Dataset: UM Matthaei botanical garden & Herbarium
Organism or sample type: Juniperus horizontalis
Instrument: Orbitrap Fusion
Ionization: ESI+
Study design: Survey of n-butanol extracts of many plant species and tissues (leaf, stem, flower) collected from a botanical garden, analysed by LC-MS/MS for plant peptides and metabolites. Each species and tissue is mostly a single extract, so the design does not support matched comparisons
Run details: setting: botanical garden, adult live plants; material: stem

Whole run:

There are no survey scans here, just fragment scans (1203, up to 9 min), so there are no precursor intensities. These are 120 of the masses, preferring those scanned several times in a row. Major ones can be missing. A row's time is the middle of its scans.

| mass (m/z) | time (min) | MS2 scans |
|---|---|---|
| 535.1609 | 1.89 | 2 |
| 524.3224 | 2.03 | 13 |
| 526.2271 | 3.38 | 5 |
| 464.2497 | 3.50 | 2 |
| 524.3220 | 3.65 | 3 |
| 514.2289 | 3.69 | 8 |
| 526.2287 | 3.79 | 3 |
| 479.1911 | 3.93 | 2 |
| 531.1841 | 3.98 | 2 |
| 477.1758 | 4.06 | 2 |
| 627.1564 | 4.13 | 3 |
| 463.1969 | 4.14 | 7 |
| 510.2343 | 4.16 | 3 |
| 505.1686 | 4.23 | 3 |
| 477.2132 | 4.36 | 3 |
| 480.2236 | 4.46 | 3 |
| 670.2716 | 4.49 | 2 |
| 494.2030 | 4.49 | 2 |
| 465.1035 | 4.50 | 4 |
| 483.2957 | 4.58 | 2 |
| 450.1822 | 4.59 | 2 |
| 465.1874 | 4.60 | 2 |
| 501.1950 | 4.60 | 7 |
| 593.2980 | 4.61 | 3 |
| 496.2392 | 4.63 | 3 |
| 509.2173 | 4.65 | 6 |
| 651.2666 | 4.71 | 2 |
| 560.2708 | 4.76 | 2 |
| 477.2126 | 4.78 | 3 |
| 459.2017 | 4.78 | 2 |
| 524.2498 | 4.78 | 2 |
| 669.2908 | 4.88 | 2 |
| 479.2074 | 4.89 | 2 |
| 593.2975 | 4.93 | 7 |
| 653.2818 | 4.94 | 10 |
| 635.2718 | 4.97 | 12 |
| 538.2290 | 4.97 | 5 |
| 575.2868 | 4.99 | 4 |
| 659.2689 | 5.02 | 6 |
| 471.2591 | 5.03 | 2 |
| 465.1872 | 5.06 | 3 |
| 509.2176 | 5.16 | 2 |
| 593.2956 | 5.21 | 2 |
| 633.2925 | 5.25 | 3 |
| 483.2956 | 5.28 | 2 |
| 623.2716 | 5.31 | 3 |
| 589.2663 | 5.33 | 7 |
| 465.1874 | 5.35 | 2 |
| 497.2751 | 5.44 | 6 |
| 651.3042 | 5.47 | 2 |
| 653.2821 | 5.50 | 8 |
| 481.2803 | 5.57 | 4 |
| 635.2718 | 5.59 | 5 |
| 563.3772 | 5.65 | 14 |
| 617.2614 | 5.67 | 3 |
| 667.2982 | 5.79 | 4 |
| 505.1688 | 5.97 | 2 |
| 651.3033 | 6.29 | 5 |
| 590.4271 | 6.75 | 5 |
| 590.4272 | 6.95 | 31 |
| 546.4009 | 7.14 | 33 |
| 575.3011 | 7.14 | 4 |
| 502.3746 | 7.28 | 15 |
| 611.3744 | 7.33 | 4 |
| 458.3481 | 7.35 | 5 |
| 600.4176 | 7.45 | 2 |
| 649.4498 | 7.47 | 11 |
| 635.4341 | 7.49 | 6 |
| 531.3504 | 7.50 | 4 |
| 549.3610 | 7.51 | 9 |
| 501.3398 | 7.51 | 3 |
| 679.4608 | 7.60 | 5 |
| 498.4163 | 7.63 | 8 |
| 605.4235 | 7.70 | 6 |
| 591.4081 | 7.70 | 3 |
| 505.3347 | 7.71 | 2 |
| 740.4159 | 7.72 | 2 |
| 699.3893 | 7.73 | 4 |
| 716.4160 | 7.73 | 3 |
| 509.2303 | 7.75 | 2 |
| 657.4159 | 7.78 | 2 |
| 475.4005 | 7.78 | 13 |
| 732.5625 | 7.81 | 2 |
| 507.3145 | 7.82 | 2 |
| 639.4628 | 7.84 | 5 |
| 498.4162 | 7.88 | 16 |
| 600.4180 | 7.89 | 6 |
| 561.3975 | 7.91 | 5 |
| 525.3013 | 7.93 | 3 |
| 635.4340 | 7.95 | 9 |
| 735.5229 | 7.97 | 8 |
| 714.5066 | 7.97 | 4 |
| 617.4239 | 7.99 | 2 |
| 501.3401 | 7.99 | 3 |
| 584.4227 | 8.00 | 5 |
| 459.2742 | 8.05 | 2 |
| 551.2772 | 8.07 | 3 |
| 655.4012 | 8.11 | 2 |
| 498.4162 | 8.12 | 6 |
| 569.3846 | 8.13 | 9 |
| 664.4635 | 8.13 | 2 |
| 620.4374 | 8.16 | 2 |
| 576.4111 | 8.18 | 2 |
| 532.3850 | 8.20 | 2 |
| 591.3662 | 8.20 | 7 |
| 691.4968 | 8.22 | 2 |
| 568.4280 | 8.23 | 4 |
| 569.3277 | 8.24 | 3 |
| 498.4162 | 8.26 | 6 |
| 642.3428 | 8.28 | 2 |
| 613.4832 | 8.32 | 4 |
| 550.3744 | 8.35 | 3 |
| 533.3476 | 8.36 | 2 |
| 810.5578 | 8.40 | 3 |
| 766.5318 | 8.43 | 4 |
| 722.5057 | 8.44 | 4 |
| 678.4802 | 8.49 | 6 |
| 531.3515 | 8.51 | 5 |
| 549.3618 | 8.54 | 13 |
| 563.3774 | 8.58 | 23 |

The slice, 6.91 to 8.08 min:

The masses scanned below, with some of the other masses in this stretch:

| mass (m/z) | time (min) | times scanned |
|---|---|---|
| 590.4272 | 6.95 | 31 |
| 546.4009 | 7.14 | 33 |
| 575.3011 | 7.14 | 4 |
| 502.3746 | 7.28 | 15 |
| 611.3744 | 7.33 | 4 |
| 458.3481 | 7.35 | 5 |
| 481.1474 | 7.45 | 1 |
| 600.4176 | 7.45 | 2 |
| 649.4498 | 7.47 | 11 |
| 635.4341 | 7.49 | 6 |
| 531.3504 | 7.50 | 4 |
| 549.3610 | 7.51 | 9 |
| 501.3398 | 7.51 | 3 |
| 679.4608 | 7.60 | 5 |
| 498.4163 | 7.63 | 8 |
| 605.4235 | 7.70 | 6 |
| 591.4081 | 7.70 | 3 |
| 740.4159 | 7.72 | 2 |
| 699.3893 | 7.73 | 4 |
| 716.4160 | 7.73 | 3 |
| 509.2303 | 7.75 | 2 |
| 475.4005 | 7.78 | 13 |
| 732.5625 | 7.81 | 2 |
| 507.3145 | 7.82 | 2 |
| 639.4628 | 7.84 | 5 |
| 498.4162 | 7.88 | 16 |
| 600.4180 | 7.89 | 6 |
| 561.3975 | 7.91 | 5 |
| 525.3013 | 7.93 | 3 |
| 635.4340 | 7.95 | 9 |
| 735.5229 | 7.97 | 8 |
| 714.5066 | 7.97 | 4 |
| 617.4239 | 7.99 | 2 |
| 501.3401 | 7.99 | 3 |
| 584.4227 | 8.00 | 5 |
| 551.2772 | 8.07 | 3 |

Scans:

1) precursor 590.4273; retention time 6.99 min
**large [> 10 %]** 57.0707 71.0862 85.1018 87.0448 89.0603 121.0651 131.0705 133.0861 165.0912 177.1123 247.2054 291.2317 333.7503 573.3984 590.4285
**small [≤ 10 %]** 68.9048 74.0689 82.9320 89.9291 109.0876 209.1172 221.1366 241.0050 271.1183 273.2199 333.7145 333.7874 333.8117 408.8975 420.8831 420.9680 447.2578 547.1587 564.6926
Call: [M+NH4]+ of C31H56O9; a weak lead is CCCCCCCCCc1ccc(OCCOCCOCCOCCOCCOCCOCCOCCO)cc1 or something close to it. Likely class: Phenol ethers.
Ranked candidates for C31H56O9 [M+NH4]+:
  CCCCCCCCCc1ccc(OCCOCCOCCOCCOCCOCCOCCOCCO)cc1: 0.42
  CCCCCCC(C)(C)c1ccc(OCCOCCOCCOCCOCCOCCOCCOCCO)cc1: 0.07
  CCC(C)CCC(CC)c1ccc(OCCOCCOCCOCCOCCOCCOCCOCCO)cc1: 0.03
  none of these: 0.48
Fragment ions:
  590.4285: C31H60NO9+ precursor
  573.3984: C31H57O9+
  447.2578: C22H39O9+
  291.2317: C19H31O2+
  271.1183: C13H19O6+
  247.2054: C17H27O+
  209.1172: C12H17O3+
  165.0912: C10H13O2+
  131.0705: C6H11O3+
  121.0651: C8H9O+
  87.0448: C4H7O2+
  85.1018: C6H13+
  71.0862: C5H11+
  57.0707: C4H9+

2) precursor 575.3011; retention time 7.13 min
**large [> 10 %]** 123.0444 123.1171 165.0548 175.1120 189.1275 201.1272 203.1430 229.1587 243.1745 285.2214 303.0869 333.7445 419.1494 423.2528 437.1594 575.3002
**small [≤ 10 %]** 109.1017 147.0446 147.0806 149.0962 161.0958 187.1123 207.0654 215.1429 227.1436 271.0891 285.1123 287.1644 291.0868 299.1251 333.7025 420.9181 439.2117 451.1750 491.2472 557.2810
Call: Ion formula probably C35H43O7+.
Fragment ions:
  575.3002: C35H43O7+ precursor
  451.1750: C26H27O7+
  439.2117: C26H31O6+
  437.1594: C25H25O7+
  423.2528: C27H35O4+
  419.1494: C25H23O6+
  303.0869: C16H15O6+
  291.0868: C15H15O6+
  287.1644: C18H23O3+
  285.2214: C20H29O+
  285.1123: C17H17O4+
  243.1745: C17H23O+
  229.1587: C16H21O+
  227.1436: C16H19O+
  215.1429: C15H19O+
  207.0654: C11H11O4+
  203.1430: C14H19O+
  201.1272: C14H17O+
  189.1275: C13H17O+
  187.1123: C13H15O+
  175.1120: C12H15O+
  165.0548: C9H9O3+
  149.0962: C10H13O+
  147.0446: C9H7O2+
  123.1171: C9H15+
  123.0444: C7H7O2+
  109.1017: C8H13+

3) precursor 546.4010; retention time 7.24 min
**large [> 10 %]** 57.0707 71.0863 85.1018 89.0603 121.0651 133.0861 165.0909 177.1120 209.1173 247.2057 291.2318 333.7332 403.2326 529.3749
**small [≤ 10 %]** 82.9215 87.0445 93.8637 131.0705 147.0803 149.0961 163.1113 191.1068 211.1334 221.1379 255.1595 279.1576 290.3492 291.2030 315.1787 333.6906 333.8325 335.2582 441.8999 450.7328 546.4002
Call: [M+NH4]+ of C29H52O8; a weak lead is CCCCCCCCCc1ccc(OCCOCCOCCOCCOCCOCCOCCO)cc1 or something close to it. Likely class: Benzene and substituted derivatives.
Ranked candidates for C29H52O8 [M+NH4]+:
  CCCCCCCCCc1ccc(OCCOCCOCCOCCOCCOCCOCCO)cc1: 0.22
  CCCCCCC(C)(C)c1ccc(OCCOCCOCCOCCOCCOCCOCCO)cc1: 0.18
  none of these: 0.60
Fragment ions:
  546.4002: C29H56NO8+ precursor
  529.3749: C29H53O8+
  403.2326: C20H35O8+
  291.2318: C19H31O2+
  247.2057: C17H27O+
  209.1173: C12H17O3+
  165.0909: C10H13O2+
  149.0961: C10H13O+
  147.0803: C10H11O+
  121.0651: C8H9O+
  87.0445: C4H7O2+
  85.1018: C6H13+
  71.0863: C5H11+
  57.0707: C4H9+

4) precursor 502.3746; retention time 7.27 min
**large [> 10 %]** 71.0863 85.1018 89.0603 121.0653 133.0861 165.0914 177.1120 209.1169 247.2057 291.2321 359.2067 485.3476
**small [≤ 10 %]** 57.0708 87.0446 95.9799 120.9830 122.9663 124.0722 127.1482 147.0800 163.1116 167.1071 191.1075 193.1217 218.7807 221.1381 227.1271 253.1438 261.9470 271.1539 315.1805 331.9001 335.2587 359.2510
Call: Likely formula C27H48O7 ([M+NH4]+, ion C27H52NO7+). Likely class: Benzene and substituted derivatives.
Ranked candidates for C27H48O7 [M+NH4]+:
  CCCCCCC(C)(C)c1ccc(OCCOCCOCCOCCOCCOCCO)cc1: 0.21
  CCCCCCCCCc1ccc(OCCOCCOCCOCCOCCOCCO)cc1: 0.14
  none of these: 0.65
Fragment ions:
  485.3476: C27H49O7+
  359.2067: C18H31O7+
  315.1805: C16H27O6+
  271.1539: C14H23O5+
  253.1438: C14H21O4+
  247.2057: C17H27O+
  209.1169: C12H17O3+
  165.0914: C10H13O2+
  147.0800: C10H11O+
  121.0653: C8H9O+
  87.0446: C4H7O2+
  85.1018: C6H13+
  71.0863: C5H11+
  57.0708: C4H9+

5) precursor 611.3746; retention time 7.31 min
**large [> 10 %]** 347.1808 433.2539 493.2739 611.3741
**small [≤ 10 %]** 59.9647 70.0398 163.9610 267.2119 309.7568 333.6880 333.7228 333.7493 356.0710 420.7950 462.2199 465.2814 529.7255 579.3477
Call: Ranked ion formulas (unconfirmed): C40H51O5+, score 0.20. Precursor loses CH4O to 579.3477. Small ions: 70.0398 C2H4N3+.

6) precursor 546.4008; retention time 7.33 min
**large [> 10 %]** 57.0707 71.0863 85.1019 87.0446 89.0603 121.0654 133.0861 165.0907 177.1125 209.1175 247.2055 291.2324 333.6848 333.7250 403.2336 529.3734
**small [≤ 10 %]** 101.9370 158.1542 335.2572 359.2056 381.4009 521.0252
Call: Ion formula C29H56NO8+; adduct and structure open. Likely class: Benzene and substituted derivatives.
Fragment ions:
  529.3734: C29H53O8+
  403.2336: C20H35O8+
  359.2056: C18H31O7+
  291.2324: C19H31O2+
  247.2055: C17H27O+
  209.1175: C12H17O3+
  165.0907: C10H13O2+
  158.1542: C9H20NO+
  121.0654: C8H9O+
  87.0446: C4H7O2+
  85.1019: C6H13+
  71.0863: C5H11+
  57.0707: C4H9+

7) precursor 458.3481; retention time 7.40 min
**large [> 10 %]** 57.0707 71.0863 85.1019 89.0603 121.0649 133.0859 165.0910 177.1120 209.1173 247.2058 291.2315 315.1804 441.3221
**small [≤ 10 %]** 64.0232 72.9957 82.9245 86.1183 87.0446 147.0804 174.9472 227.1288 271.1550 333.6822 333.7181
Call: Likely formula C25H44O6 ([M+NH4]+, ion C25H48NO6+). Likely class: Benzene and substituted derivatives.
Ranked candidates for C25H44O6 [M+NH4]+:
  CCCCCCC(C)(C)c1ccc(OCCOCCOCCOCCOCCO)cc1: 0.28
  CCCCCCCCCc1ccc(OCCOCCOCCOCCOCCO)cc1: 0.14
  none of these: 0.58
Fragment ions:
  441.3221: C25H45O6+
  315.1804: C16H27O6+
  271.1550: C14H23O5+
  247.2058: C17H27O+
  227.1288: C12H19O4+
  209.1173: C12H17O3+
  165.0910: C10H13O2+
  147.0804: C10H11O+
  121.0649: C8H9O+
  85.1019: C6H13+
  71.0863: C5H11+
  57.0707: C4H9+

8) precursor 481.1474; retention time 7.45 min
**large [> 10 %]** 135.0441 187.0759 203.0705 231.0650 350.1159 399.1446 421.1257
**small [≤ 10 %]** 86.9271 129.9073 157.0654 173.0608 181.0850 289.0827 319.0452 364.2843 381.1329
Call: Likely formula C24H26O9 ([M+Na]+, ion C24H26NaO9+).
Ranked candidates for C24H26O9 [M+Na]+:
  COc1cc(C(OC(C)=O)C2C(=O)OCC2Cc2ccc3c(c2)OCO3)cc(OC)c1OC (in silico): 0.09
  COc1cc(C(OC(C)=O)C2COC(=O)C2Cc2ccc3c(c2)OCO3)cc(OC)c1OC (in silico): 0.03
  none of these: 0.88
Fragment ions:
  421.1257: C22H22NaO7+
  399.1446: C22H23O7+
  350.1159: C21H18O5+•
  319.0452: C15H11O8+
  289.0827: C17H14NaO3+
  231.0650: C13H11O4+
  203.0705: C12H11O3+
  187.0759: C12H11O2+
  173.0608: C11H9O2+
  157.0654: C11H9O+
  135.0441: C8H7O2+

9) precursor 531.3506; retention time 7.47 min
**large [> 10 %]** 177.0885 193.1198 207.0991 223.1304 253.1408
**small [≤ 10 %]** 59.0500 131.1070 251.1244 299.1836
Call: Ranked ion formulas (unconfirmed): C26H52NaO9+, score 0.30.

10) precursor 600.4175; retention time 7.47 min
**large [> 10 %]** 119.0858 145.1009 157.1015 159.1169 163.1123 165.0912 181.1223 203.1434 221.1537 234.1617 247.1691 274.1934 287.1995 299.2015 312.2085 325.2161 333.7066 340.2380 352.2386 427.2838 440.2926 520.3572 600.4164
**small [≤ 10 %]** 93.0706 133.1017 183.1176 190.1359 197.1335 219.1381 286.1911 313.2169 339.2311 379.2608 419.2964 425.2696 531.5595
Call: Small ions: 163.1123 C11H15O+, 159.1169 C12H15+, 157.1015 C12H13+, 145.1009 C11H13+, 133.1017 C10H13+, 119.0858 C9H11+, 93.0706 C7H9+.

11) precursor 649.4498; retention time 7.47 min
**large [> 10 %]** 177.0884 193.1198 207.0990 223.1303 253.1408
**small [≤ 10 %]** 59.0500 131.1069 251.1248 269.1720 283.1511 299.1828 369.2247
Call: Ranked ion formulas (unconfirmed): C32H66NaO11+, score 0.24. Small ions: 131.1069 C7H15O2+.

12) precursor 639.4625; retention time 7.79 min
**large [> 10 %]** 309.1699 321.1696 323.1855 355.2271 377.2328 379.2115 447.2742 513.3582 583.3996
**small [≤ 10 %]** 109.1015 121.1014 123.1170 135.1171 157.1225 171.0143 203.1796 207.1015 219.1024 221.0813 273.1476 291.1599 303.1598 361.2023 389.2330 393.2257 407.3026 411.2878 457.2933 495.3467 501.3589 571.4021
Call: Likely formula C40H62O6 ([M+H]+, ion C40H63O6+). Likely class: Prenol lipids.
Fragment ions:
  583.3996: C36H55O6+
  571.4021: C35H55O6+
  513.3582: C32H49O5+
  447.2742: C26H39O6+
  379.2115: C21H31O6+
  377.2328: C22H33O5+
  361.2023: C21H29O5+
  355.2271: C23H31O3+
  323.1855: C18H27O5+
  321.1696: C18H25O5+
  309.1699: C17H25O5+
  203.1796: C15H23+
  123.1170: C9H15+

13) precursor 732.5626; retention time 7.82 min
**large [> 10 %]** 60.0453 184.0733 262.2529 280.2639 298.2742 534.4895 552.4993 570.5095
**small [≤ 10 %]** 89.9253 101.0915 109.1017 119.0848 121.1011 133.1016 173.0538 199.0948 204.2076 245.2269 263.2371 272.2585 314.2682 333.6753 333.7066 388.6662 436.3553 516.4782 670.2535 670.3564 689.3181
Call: Likely formula C40H77NO10 ([M+H]+, ion C40H78NO10+). Likely class: Sphingolipids.
Fragment ions:
  570.5095: C34H68NO5+
  552.4993: C34H66NO4+
  534.4895: C34H64NO3+
  314.2682: C18H36NO3+
  298.2742: C18H36NO2+
  280.2639: C18H34NO+
  272.2585: C16H34NO2+
  263.2371: C18H31O+
  262.2529: C18H32N+
  245.2269: C18H29+
  60.0453: C2H6NO+

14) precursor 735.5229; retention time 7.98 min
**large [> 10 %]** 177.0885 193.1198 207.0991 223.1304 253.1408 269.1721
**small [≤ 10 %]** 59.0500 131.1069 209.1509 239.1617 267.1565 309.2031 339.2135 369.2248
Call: Ion formula probably C37H76NaO12+. Another ion of the same compound would help confirm this.
Fragment ions:
  269.1721: C13H26NaO4+
  239.1617: C12H24NaO3+
  131.1069: C7H15O2+
  59.0500: C3H7O+

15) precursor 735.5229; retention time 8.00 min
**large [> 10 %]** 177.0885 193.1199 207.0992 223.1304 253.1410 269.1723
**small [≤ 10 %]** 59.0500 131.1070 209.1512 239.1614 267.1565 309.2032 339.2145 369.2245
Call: Ion formula probably C37H76NaO12+. Another ion of the same compound would help confirm this.
Fragment ions:
  269.1723: C13H26NaO4+
  239.1614: C12H24NaO3+
  131.1070: C7H15O2+

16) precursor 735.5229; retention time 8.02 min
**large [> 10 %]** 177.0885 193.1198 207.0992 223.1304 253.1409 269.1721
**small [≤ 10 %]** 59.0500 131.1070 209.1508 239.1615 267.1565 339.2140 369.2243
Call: Ion formula probably C37H76NaO12+. Another ion of the same compound would help confirm this.
Fragment ions:
  269.1721: C13H26NaO4+
  239.1615: C12H24NaO3+
  131.1070: C7H15O2+

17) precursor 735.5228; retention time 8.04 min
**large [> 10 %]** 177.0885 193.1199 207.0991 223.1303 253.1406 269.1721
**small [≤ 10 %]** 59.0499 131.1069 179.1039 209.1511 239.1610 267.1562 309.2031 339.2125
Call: Ranked ion formulas (unconfirmed): C37H76NaO12+, score 0.24. Small ions: 131.1069 C7H15O2+.

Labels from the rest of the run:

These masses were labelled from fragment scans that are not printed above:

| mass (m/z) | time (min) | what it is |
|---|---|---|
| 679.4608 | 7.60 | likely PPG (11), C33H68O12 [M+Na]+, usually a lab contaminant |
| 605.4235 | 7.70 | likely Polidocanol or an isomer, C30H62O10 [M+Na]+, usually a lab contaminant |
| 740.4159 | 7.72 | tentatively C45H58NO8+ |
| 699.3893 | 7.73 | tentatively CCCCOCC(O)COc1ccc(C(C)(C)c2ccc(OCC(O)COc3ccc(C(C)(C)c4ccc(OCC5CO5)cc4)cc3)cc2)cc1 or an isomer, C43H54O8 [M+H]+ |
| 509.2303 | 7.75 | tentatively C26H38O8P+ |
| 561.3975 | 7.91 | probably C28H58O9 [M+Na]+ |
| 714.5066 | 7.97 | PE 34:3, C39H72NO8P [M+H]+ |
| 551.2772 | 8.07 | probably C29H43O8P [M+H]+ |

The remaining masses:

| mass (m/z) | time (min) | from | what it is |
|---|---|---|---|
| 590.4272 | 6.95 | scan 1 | tentatively CCCCCCCCCc1ccc(OCCOCCOCCOCCOCCOCCOCCOCCO)cc1 or an isomer, C31H56O9 [M+NH4]+, usually a lab contaminant |
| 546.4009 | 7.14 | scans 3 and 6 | tentatively CCCCCCCCCc1ccc(OCCOCCOCCOCCOCCOCCOCCO)cc1 or an isomer, C29H52O8 [M+NH4]+, usually a lab contaminant |
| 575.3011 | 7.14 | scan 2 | tentatively C35H43O7+ |
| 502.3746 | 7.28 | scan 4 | probably C27H48O7 [M+NH4]+ |
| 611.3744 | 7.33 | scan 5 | unknown |
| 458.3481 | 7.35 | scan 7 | probably C25H44O6 [M+NH4]+ |
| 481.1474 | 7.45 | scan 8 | probably C24H26O9 [M+Na]+ |
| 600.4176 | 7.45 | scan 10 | unknown |
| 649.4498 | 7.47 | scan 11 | unknown |
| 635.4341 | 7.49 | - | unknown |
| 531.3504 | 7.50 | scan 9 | unknown |
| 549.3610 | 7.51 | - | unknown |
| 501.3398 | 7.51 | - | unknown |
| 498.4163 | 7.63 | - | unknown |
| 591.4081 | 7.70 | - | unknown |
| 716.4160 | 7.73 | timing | probably [M+NH4]+ of the molecule that gives 699.3893 (C43H54O8) |
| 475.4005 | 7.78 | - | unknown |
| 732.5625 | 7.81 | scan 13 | probably C40H77NO10 [M+H]+ |
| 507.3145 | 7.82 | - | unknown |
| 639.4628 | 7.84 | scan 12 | probably C40H62O6 [M+H]+ |
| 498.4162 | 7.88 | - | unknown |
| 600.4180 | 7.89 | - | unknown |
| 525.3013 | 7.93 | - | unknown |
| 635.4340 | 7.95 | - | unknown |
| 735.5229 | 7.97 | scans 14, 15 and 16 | tentatively C37H76NaO12+ |
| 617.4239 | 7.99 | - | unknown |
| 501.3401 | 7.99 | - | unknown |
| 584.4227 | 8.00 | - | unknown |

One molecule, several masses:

- At 7.73 min, 2 masses probably come from one molecule, tentatively CCCCOCC(O)COc1ccc(C(C)(C)c2ccc(OCC(O)COc3ccc(C(C)(C)c4ccc(OCC5CO5)cc4)cc3)cc2)cc1 or an isomer (C43H54O8): 699.3893 [M+H]+ and 716.4160 [M+NH4]+.